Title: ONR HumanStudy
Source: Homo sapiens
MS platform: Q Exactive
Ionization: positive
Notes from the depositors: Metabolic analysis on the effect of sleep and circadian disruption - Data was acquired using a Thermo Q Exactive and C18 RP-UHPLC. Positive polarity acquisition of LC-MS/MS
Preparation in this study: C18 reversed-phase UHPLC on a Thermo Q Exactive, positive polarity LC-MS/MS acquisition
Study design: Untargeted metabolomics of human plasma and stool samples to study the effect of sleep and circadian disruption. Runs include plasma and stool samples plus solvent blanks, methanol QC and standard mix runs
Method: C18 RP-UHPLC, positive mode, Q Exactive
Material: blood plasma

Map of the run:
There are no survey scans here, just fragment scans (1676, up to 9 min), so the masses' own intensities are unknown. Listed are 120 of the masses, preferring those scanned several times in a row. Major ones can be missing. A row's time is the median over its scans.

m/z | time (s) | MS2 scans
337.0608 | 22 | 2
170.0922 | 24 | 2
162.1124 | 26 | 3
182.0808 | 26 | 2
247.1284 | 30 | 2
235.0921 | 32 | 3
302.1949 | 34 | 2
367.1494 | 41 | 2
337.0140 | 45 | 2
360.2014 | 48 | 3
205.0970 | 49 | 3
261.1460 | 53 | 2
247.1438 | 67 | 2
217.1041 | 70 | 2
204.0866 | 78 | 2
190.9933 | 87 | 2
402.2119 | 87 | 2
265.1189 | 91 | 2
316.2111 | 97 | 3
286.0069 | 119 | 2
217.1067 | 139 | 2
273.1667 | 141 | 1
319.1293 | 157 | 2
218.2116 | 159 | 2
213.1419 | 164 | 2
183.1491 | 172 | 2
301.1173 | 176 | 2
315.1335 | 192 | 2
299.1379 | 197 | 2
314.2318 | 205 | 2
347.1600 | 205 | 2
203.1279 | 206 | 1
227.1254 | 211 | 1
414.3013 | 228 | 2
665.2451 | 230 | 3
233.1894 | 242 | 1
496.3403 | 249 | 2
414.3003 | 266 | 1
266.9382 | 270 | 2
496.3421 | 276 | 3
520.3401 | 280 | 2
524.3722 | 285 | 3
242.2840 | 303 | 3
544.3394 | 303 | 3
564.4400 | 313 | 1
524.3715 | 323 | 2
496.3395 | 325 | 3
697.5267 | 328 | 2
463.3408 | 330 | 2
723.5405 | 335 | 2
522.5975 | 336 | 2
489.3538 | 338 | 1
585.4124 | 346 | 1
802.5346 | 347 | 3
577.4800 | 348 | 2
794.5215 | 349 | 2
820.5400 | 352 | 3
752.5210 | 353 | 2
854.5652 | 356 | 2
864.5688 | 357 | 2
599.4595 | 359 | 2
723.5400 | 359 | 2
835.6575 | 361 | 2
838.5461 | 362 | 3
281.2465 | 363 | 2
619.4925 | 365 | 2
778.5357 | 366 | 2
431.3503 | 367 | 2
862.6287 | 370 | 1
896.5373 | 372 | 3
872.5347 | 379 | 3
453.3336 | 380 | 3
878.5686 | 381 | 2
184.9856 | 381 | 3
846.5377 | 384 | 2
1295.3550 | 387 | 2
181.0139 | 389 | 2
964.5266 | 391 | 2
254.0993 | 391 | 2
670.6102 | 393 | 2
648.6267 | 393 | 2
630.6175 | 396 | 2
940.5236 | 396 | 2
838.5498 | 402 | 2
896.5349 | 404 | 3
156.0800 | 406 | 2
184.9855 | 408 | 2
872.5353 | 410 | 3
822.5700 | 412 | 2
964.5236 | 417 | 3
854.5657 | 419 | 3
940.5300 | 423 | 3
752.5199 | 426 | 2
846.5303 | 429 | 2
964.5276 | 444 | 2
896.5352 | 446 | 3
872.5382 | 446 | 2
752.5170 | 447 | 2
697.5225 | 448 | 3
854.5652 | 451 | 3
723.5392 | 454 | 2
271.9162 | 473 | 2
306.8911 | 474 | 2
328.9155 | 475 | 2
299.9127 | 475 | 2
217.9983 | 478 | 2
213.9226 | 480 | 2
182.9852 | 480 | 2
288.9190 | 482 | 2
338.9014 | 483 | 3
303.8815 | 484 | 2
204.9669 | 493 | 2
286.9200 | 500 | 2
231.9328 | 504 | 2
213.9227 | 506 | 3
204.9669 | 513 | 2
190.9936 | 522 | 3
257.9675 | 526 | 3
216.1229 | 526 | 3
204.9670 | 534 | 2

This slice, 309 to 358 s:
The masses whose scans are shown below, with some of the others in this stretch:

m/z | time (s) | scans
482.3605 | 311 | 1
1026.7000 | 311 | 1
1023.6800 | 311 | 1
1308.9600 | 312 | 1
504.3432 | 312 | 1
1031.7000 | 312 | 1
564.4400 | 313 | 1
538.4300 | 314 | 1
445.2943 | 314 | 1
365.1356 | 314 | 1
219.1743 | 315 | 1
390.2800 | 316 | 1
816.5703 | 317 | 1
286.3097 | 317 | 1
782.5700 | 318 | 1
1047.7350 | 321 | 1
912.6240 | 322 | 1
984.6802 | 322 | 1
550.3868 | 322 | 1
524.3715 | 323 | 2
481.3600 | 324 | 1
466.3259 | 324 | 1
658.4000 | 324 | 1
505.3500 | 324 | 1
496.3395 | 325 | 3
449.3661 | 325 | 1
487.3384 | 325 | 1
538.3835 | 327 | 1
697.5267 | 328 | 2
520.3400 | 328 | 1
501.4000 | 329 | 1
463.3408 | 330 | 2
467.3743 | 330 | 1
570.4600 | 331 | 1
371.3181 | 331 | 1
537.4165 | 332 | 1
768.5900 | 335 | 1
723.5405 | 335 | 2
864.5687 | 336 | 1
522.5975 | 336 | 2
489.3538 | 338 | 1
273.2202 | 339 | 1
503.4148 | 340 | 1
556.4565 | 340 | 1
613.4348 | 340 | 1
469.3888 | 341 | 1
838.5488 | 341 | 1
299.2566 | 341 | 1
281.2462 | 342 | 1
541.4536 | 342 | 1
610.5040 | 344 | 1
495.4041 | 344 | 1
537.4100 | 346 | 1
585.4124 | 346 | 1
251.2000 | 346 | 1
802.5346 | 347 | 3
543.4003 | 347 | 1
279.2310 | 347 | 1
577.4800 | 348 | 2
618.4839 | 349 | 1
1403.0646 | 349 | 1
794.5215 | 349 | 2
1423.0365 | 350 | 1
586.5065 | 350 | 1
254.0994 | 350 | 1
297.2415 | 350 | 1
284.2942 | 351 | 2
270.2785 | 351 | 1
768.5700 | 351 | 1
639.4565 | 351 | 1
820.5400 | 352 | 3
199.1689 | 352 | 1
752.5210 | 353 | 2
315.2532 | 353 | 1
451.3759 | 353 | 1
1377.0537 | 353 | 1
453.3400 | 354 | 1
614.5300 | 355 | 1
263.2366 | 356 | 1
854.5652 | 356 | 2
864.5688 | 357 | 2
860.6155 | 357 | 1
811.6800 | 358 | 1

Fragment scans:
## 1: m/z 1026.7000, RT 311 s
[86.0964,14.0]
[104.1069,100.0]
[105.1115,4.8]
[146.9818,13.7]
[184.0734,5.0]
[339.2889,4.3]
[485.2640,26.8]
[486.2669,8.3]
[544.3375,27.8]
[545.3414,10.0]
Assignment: By mass alone: 104.1069 C5H14NO+, 86.0964 C5H12N+. Possible markers: 104.1069 (choline). No confident formula. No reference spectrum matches.

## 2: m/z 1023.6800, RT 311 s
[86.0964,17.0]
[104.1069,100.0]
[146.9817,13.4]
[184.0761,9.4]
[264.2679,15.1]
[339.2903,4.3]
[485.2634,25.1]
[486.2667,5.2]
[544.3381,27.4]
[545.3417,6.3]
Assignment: By mass alone: 104.1069 C5H14NO+, 86.0964 C5H12N+. Possible markers: 104.1069 (choline). No confident formula. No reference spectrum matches.

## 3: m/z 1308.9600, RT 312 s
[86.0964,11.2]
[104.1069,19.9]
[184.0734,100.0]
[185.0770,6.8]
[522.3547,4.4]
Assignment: By mass alone: 104.1069 C5H14NO+, 86.0964 C5H12N+. Possible markers: 104.1069 (choline). No confident formula. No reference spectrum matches.

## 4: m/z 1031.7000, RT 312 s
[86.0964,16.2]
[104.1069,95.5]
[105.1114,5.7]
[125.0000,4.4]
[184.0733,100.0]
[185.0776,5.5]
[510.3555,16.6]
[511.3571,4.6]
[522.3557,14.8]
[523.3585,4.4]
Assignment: By mass alone: 104.1069 C5H14NO+, 86.0964 C5H12N+. Possible markers: 104.1069 (choline). No confident formula. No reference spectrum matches.

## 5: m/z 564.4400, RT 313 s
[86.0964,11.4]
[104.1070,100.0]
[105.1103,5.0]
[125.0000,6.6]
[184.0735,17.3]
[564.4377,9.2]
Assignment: Ion C30H63NO6P+, likely [M+H]+ of C30H62NO6P; structure open. (p = 0.94). Class: Glycerophospholipids.
Annotated peaks:
- 86.0964 C5H12N+
- 104.1070 C5H14NO+
- 125.0000 C2H6O4P+
- 184.0735 C5H15NO4P+
- 564.4377 precursor

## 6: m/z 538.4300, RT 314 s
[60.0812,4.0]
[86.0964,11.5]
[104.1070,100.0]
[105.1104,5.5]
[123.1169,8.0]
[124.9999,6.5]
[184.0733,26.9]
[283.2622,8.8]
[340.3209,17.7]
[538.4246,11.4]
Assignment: Tentative composition C28H60NO8+. Another ion of the same compound would help confirm this. (p = 0.57).
Annotated peaks:
- 60.0812 C3H10N+
- 86.0964 C5H12N+
- 104.1070 C5H14NO+
- 123.1169 C9H15+
- 283.2622 C18H35O2+

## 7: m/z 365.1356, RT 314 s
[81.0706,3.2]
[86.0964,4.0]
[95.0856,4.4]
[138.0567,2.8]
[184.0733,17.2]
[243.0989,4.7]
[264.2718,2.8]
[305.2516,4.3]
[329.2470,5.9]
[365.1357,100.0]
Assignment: By mass alone: 95.0856 C7H11+, 86.0964 C5H12N+, 81.0706 C6H9+. No confident formula. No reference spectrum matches.

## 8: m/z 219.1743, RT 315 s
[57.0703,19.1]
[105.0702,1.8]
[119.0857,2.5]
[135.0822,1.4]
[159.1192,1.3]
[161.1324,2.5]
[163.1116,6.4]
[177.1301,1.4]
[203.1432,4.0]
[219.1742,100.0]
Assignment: Tentatively 3,5-Di-tert-butyl-4-hydroxybenzyl alcohol, CC(C)(C)c1cc(CO)cc(C(C)(C)C)c1O (C15H24O2, [M+H-H2O]+). (p = 0.51).
Structure candidates, most likely first:
- 3,5-Di-tert-butyl-4-hydroxybenzyl alcohol, CC(C)(C)c1cc(CO)cc(C(C)(C)C)c1O as [M+H-H2O]+, p=0.51
- C=C1C=C(C(C)(C)C)C(=O)C(C(C)(C)C)=C1 as [M+H]+, p=0.05
- other, p=0.44
Annotated peaks:
- 57.0703 C4H9+
- 105.0702 C8H9+
- 119.0857 C9H11+
- 161.1324 C12H17+
- 163.1116 C11H15O+
- 203.1432 C14H19O+
- 219.1742 precursor

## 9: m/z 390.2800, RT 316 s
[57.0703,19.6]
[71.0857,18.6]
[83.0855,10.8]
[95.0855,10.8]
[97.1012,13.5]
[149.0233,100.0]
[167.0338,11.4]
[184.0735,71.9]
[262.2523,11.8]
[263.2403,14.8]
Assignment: By mass alone: 97.1012 C7H13+, 95.0855 C7H11+, 83.0855 C6H11+, 71.0857 C5H11+, 57.0703 C4H9+. No confident formula. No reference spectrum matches.

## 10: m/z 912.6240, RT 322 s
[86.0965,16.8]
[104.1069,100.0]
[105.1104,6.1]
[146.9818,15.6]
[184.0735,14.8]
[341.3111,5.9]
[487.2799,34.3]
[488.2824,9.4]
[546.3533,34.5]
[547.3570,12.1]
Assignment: By mass alone: 104.1069 C5H14NO+, 86.0965 C5H12N+. Possible markers: 104.1069 (choline). No confident formula. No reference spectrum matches.

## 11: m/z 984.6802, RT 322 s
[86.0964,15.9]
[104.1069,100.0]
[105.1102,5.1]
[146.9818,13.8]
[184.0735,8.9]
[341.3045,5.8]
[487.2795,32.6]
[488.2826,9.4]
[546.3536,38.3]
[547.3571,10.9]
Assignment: By mass alone: 104.1069 C5H14NO+, 86.0964 C5H12N+. Possible markers: 104.1069 (choline). No confident formula. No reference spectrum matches.

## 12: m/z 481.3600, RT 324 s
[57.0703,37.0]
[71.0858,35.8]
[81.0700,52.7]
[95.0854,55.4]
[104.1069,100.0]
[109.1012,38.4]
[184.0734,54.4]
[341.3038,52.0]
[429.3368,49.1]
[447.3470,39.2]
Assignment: By mass alone: 109.1012 C8H13+, 104.1069 C5H14NO+, 95.0854 C7H11+, 81.0700 C6H9+, 71.0858 C5H11+, 57.0703 C4H9+. Possible markers: 104.1069 (choline). No confident formula. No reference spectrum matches.

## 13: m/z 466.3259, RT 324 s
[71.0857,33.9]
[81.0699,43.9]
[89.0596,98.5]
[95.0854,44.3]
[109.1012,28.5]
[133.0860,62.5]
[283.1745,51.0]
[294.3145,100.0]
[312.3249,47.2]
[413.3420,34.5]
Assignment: Likely the lipid LPE O-18:1 (C23H48NO6P, [M+H]+). (p = 0.79).
Annotated peaks:
- 71.0857 C5H11+
- 81.0699 C6H9+
- 95.0854 C7H11+
- 109.1012 C8H13+
- 294.3145 C20H40N+
- 312.3249 C20H42NO+

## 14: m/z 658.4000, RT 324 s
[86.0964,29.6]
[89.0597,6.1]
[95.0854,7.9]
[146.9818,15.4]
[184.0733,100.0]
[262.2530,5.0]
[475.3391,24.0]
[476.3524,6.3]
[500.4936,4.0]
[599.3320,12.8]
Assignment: By mass alone: 95.0854 C7H11+, 89.0597 C4H9O2+, 86.0964 C5H12N+. No confident formula. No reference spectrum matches.

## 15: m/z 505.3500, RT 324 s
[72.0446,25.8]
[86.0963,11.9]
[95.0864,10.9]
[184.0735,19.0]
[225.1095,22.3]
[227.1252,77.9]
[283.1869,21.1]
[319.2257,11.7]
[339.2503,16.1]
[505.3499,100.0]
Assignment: By mass alone: 95.0864 C7H11+, 86.0963 C5H12N+, 72.0446 C3H6NO+. No confident formula. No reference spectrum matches.

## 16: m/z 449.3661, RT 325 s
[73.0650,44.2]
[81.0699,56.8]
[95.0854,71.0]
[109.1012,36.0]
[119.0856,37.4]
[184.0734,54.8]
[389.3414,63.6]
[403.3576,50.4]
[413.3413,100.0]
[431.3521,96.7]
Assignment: By mass alone: 119.0856 C9H11+, 109.1012 C8H13+, 95.0854 C7H11+, 81.0699 C6H9+. No confident formula. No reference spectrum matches.

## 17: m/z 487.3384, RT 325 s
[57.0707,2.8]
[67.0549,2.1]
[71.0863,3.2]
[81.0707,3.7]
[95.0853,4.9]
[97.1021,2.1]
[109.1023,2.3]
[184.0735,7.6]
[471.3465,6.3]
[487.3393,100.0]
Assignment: By mass alone: 109.1023 C8H13+, 97.1021 C7H13+, 95.0853 C7H11+, 81.0707 C6H9+, 71.0863 C5H11+, 67.0549 C5H7+, 57.0707 C4H9+. No confident formula. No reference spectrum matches.

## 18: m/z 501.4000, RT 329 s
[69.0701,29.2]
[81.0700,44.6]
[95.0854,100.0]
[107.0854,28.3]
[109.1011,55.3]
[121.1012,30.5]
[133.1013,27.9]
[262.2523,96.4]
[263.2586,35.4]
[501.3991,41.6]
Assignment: By mass alone: 133.1013 C10H13+, 121.1012 C9H13+, 109.1011 C8H13+, 107.0854 C8H11+, 95.0854 C7H11+, 81.0700 C6H9+, 69.0701 C5H9+. Ranked ion formulas (unconfirmed): C26H53N4O5+, score 0.18. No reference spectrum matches.

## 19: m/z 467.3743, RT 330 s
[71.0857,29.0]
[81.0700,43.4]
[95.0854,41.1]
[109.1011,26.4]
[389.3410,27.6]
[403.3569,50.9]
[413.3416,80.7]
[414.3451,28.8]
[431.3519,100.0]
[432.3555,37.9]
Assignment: Ion formula C28H51O5+; adduct and structure open. A better scan would help confirm this. (p = 0.97).
Annotated peaks:
- 71.0857 C5H11+
- 81.0700 C6H9+
- 95.0854 C7H11+
- 109.1011 C8H13+
- 389.3410 C26H45O2+
- 403.3569 C27H47O2+
- 413.3416 C28H45O2+
- 431.3519 C28H47O3+

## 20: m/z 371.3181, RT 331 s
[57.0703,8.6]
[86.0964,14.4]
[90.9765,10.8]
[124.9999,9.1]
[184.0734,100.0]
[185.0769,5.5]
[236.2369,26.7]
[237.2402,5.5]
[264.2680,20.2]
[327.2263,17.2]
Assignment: By mass alone: 86.0964 C5H12N+, 57.0703 C4H9+. No confident formula. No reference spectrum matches.

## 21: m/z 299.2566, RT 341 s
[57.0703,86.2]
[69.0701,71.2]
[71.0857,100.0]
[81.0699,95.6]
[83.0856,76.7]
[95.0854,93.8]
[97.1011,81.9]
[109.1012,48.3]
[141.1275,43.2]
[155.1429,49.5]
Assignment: Ion formula C18H35O3+; adduct and structure open. (p = 1.00). Class: Fatty Acyls.
Annotated peaks:
- 57.0703 C4H9+
- 69.0701 C5H9+
- 71.0857 C5H11+
- 81.0699 C6H9+
- 83.0856 C6H11+
- 95.0854 C7H11+
- 97.1011 C7H13+
- 109.1012 C8H13+
- 141.1275 C9H17O+
- 155.1429 C10H19O+

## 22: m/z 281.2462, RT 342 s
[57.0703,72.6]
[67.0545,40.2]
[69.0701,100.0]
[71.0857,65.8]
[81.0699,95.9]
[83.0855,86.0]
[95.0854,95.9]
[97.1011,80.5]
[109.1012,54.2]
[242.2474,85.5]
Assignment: Ion formula C18H33O2+; adduct and structure open. (p = 1.00). Class: Fatty Acyls.
Annotated peaks:
- 57.0703 C4H9+
- 67.0545 C5H7+
- 69.0701 C5H9+
- 71.0857 C5H11+
- 81.0699 C6H9+
- 83.0855 C6H11+
- 95.0854 C7H11+
- 97.1011 C7H13+
- 109.1012 C8H13+

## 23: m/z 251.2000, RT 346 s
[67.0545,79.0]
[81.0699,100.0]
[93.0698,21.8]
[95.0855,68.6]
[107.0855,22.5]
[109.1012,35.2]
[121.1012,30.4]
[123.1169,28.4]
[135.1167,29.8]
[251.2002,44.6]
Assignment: Ion formula C16H27O2+; adduct and structure open. (p = 1.00). Class: Fatty Acyls.
Annotated peaks:
- 67.0545 C5H7+
- 81.0699 C6H9+
- 93.0698 C7H9+
- 95.0855 C7H11+
- 107.0855 C8H11+
- 109.1012 C8H13+
- 121.1012 C9H13+
- 123.1169 C9H15+
- 135.1167 C10H15+
- 251.2002 precursor

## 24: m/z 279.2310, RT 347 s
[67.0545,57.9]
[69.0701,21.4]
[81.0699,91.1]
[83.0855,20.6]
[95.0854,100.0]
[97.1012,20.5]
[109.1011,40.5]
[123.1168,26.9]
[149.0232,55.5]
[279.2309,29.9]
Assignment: Ion formula C18H31O2+; adduct and structure open. (p = 1.00).
Annotated peaks:
- 67.0545 C5H7+
- 69.0701 C5H9+
- 81.0699 C6H9+
- 83.0855 C6H11+
- 95.0854 C7H11+
- 97.1012 C7H13+
- 109.1011 C8H13+
- 123.1168 C9H15+
- 279.2309 precursor

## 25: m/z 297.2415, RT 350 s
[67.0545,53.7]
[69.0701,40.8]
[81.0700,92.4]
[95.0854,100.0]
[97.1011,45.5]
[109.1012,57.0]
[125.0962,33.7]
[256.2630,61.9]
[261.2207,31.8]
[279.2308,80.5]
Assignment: Ion formula C18H33O3+; adduct and structure open. (p = 1.00).
Annotated peaks:
- 67.0545 C5H7+
- 69.0701 C5H9+
- 81.0700 C6H9+
- 95.0854 C7H11+
- 97.1011 C7H13+
- 109.1012 C8H13+
- 125.0962 C8H13O+
- 261.2207 C18H29O+
- 279.2308 C18H31O2+

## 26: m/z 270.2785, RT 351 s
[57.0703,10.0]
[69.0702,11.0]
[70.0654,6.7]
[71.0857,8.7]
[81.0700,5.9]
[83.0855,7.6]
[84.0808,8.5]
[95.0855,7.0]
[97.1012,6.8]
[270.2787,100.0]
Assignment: Ion formula C17H36NO+; adduct and structure open. (p = 1.00).
Annotated peaks:
- 57.0703 C4H9+
- 69.0702 C5H9+
- 70.0654 C4H8N+
- 71.0857 C5H11+
- 81.0700 C6H9+
- 83.0855 C6H11+
- 84.0808 C5H10N+
- 95.0855 C7H11+
- 97.1012 C7H13+
- 270.2787 precursor

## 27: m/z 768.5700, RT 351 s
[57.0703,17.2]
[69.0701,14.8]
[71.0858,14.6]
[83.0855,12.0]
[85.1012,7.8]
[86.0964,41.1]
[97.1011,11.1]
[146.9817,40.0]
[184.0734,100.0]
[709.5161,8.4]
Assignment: By mass alone: 97.1011 C7H13+, 86.0964 C5H12N+, 85.1012 C6H13+, 83.0855 C6H11+, 71.0858 C5H11+, 69.0701 C5H9+, 57.0703 C4H9+. No confident formula. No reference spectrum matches.

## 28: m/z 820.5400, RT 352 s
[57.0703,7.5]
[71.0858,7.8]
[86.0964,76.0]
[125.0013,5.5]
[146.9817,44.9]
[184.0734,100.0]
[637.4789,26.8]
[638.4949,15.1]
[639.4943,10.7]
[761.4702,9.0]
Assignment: Tentative composition C44H80NNaO9P+. Another ion of the same compound would help confirm this. (p = 0.75).
Annotated peaks:
- 57.0703 C4H9+
- 71.0858 C5H11+
- 86.0964 C5H12N+
- 146.9817 C2H5NaO4P+
- 761.4702 C41H71NaO9P+

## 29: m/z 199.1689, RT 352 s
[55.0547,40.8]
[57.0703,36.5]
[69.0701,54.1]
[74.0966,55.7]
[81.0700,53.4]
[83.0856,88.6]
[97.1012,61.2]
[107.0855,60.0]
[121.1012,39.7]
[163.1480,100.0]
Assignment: Ion formula C12H23O2+; adduct and structure open. (p = 1.00).
Structure candidates, most likely first:
- 5-Dodecanolide, CCCCCCCC1CCCC(=O)O1 as [M+H]+, p=0.09
- 3-hydroxylauric acid, CCCCCCCCCC(O)CC(=O)O as [M+H-H2O]+, p=0.06
- 12-Hydroxy lauric acid, O=C(O)CCCCCCCCCCCO as [M+H-H2O]+, p=0.04
- other, p=0.81
Annotated peaks:
- 55.0547 C4H7+
- 57.0703 C4H9+
- 69.0701 C5H9+
- 81.0700 C6H9+
- 83.0856 C6H11+
- 97.1012 C7H13+
- 107.0855 C8H11+
- 121.1012 C9H13+
- 163.1480 C12H19+

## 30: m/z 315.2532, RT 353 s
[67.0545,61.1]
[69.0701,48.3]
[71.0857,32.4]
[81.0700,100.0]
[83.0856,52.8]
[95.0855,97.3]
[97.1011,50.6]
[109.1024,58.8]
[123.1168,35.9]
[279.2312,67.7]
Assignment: Tentatively the lipid FA 18:1;O2 (C18H34O4, [M+H]+). (p = 0.53).
Annotated peaks:
- 67.0545 C5H7+
- 69.0701 C5H9+
- 71.0857 C5H11+
- 81.0700 C6H9+
- 83.0856 C6H11+
- 95.0855 C7H11+
- 97.1011 C7H13+
- 123.1168 C9H15+
- 279.2312 C18H31O2+

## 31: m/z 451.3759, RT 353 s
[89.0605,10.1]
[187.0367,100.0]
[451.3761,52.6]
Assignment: Tentative composition C28H51O4+. A better scan would help confirm this. Much of the strong signal is not assigned to this ion.

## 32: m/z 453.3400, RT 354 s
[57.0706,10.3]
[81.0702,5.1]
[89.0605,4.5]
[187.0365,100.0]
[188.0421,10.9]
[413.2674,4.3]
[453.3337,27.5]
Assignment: By mass alone: 81.0702 C6H9+, 57.0706 C4H9+. No confident formula. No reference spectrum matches.

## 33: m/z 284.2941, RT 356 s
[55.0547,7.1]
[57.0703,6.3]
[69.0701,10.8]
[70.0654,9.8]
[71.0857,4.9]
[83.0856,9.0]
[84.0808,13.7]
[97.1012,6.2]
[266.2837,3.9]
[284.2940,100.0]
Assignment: Ion C18H38NO+, likely [M+H]+ of C18H37NO; structure open. (p = 0.90).
Structure candidates for C18H37NO [M+H]+, most likely first:
- N-octadecylidenehydroxylamine, CCCCCCCCCCCCCCCCCC=NO, p=0.18
- other, p=0.82
Annotated peaks:
- 55.0547 C4H7+
- 57.0703 C4H9+
- 69.0701 C5H9+
- 70.0654 C4H8N+
- 71.0857 C5H11+
- 83.0856 C6H11+
- 84.0808 C5H10N+
- 97.1012 C7H13+
- 266.2837 C18H36N+
- 284.2940 precursor

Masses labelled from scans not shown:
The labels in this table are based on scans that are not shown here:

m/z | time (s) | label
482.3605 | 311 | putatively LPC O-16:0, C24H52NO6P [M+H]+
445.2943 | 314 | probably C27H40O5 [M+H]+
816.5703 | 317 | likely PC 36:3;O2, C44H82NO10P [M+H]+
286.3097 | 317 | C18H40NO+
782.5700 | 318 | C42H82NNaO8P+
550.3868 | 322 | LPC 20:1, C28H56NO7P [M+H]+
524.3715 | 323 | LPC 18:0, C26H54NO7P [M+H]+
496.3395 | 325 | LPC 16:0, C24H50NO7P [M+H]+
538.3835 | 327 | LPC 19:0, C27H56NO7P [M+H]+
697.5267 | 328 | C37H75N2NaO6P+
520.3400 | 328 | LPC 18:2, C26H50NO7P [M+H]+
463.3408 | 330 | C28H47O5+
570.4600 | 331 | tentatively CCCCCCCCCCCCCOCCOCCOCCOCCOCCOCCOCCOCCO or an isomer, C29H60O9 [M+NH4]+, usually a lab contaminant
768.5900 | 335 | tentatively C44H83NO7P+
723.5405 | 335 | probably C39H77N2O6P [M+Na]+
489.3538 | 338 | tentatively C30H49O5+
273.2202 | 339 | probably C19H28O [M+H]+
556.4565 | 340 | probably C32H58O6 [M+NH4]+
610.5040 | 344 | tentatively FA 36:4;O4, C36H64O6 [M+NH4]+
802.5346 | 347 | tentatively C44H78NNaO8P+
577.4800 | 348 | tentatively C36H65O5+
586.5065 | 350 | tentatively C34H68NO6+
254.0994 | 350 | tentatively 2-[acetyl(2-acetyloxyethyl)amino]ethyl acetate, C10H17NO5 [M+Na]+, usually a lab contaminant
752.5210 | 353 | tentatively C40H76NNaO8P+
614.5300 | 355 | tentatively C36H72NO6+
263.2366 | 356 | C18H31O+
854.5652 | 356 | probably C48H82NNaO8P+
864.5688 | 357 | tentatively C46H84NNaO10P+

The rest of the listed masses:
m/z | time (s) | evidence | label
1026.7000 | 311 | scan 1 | not assigned
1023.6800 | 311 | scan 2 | not assigned
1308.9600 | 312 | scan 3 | not assigned
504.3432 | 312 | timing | probably [M+Na]+ of the molecule that gives 482.3605 (putatively LPC O-16:0)
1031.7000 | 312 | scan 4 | not assigned
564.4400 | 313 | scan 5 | probably C30H62NO6P [M+H]+
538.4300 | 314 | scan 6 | tentatively C28H60NO8+
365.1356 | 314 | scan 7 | not assigned
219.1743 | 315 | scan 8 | tentatively 3,5-Di-tert-butyl-4-hydroxybenzyl alcohol, C15H24O2 [M+H-H2O]+, usually a lab contaminant
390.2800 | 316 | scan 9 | not assigned
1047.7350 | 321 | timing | probably [2M+H]+ of the molecule that gives 524.3715 (LPC 18:0)
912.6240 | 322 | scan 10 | not assigned
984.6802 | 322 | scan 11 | not assigned
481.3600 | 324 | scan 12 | not assigned
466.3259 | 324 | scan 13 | likely LPE O-18:1, C23H48NO6P [M+H]+
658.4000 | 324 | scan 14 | not assigned
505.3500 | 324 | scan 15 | not assigned
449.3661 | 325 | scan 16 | not assigned
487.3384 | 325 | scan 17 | not assigned
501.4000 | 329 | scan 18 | not assigned
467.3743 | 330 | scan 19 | probably C28H51O5+
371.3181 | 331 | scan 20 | not assigned
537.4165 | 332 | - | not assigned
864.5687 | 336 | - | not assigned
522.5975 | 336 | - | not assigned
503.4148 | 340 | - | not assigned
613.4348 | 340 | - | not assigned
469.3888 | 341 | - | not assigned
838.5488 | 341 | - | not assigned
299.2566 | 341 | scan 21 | C18H35O3+
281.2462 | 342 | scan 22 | C18H33O2+
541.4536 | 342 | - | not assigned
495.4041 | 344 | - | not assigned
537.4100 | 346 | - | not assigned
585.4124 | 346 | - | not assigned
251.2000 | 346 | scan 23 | C16H27O2+
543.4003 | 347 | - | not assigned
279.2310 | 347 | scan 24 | C18H31O2+
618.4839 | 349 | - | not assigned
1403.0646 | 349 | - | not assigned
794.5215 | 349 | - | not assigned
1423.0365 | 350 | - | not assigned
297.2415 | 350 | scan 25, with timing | probably [M+H-H2O]+ of the molecule that gives 315.2532 (tentatively FA 18:1;O2)
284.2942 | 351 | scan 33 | probably C18H37NO [M+H]+
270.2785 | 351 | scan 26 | C17H36NO+
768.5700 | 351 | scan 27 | not assigned
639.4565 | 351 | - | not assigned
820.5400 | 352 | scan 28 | tentatively C44H80NNaO9P+
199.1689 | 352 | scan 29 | C12H23O2+
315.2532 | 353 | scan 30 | tentatively FA 18:1;O2, C18H34O4 [M+H]+
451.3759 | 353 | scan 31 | tentatively C28H51O4+ (the spectrum may be mixed)
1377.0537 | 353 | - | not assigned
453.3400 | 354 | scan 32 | not assigned
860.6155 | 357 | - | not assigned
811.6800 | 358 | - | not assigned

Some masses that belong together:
- At 311 s, 2 masses probably come from one molecule, putatively LPC O-16:0 (C24H52NO6P): 482.3605 [M+H]+ and 504.3432 [M+Na]+.
- At 323 s, 2 masses probably come from one molecule, LPC 18:0 (C26H54NO7P): 524.3715 [M+H]+ and 1047.7350 [2M+H]+.
- At 353 s, 2 masses probably come from one molecule, tentatively FA 18:1;O2 (C18H34O4): 315.2532 [M+H]+ and 297.2415 [M+H-H2O]+.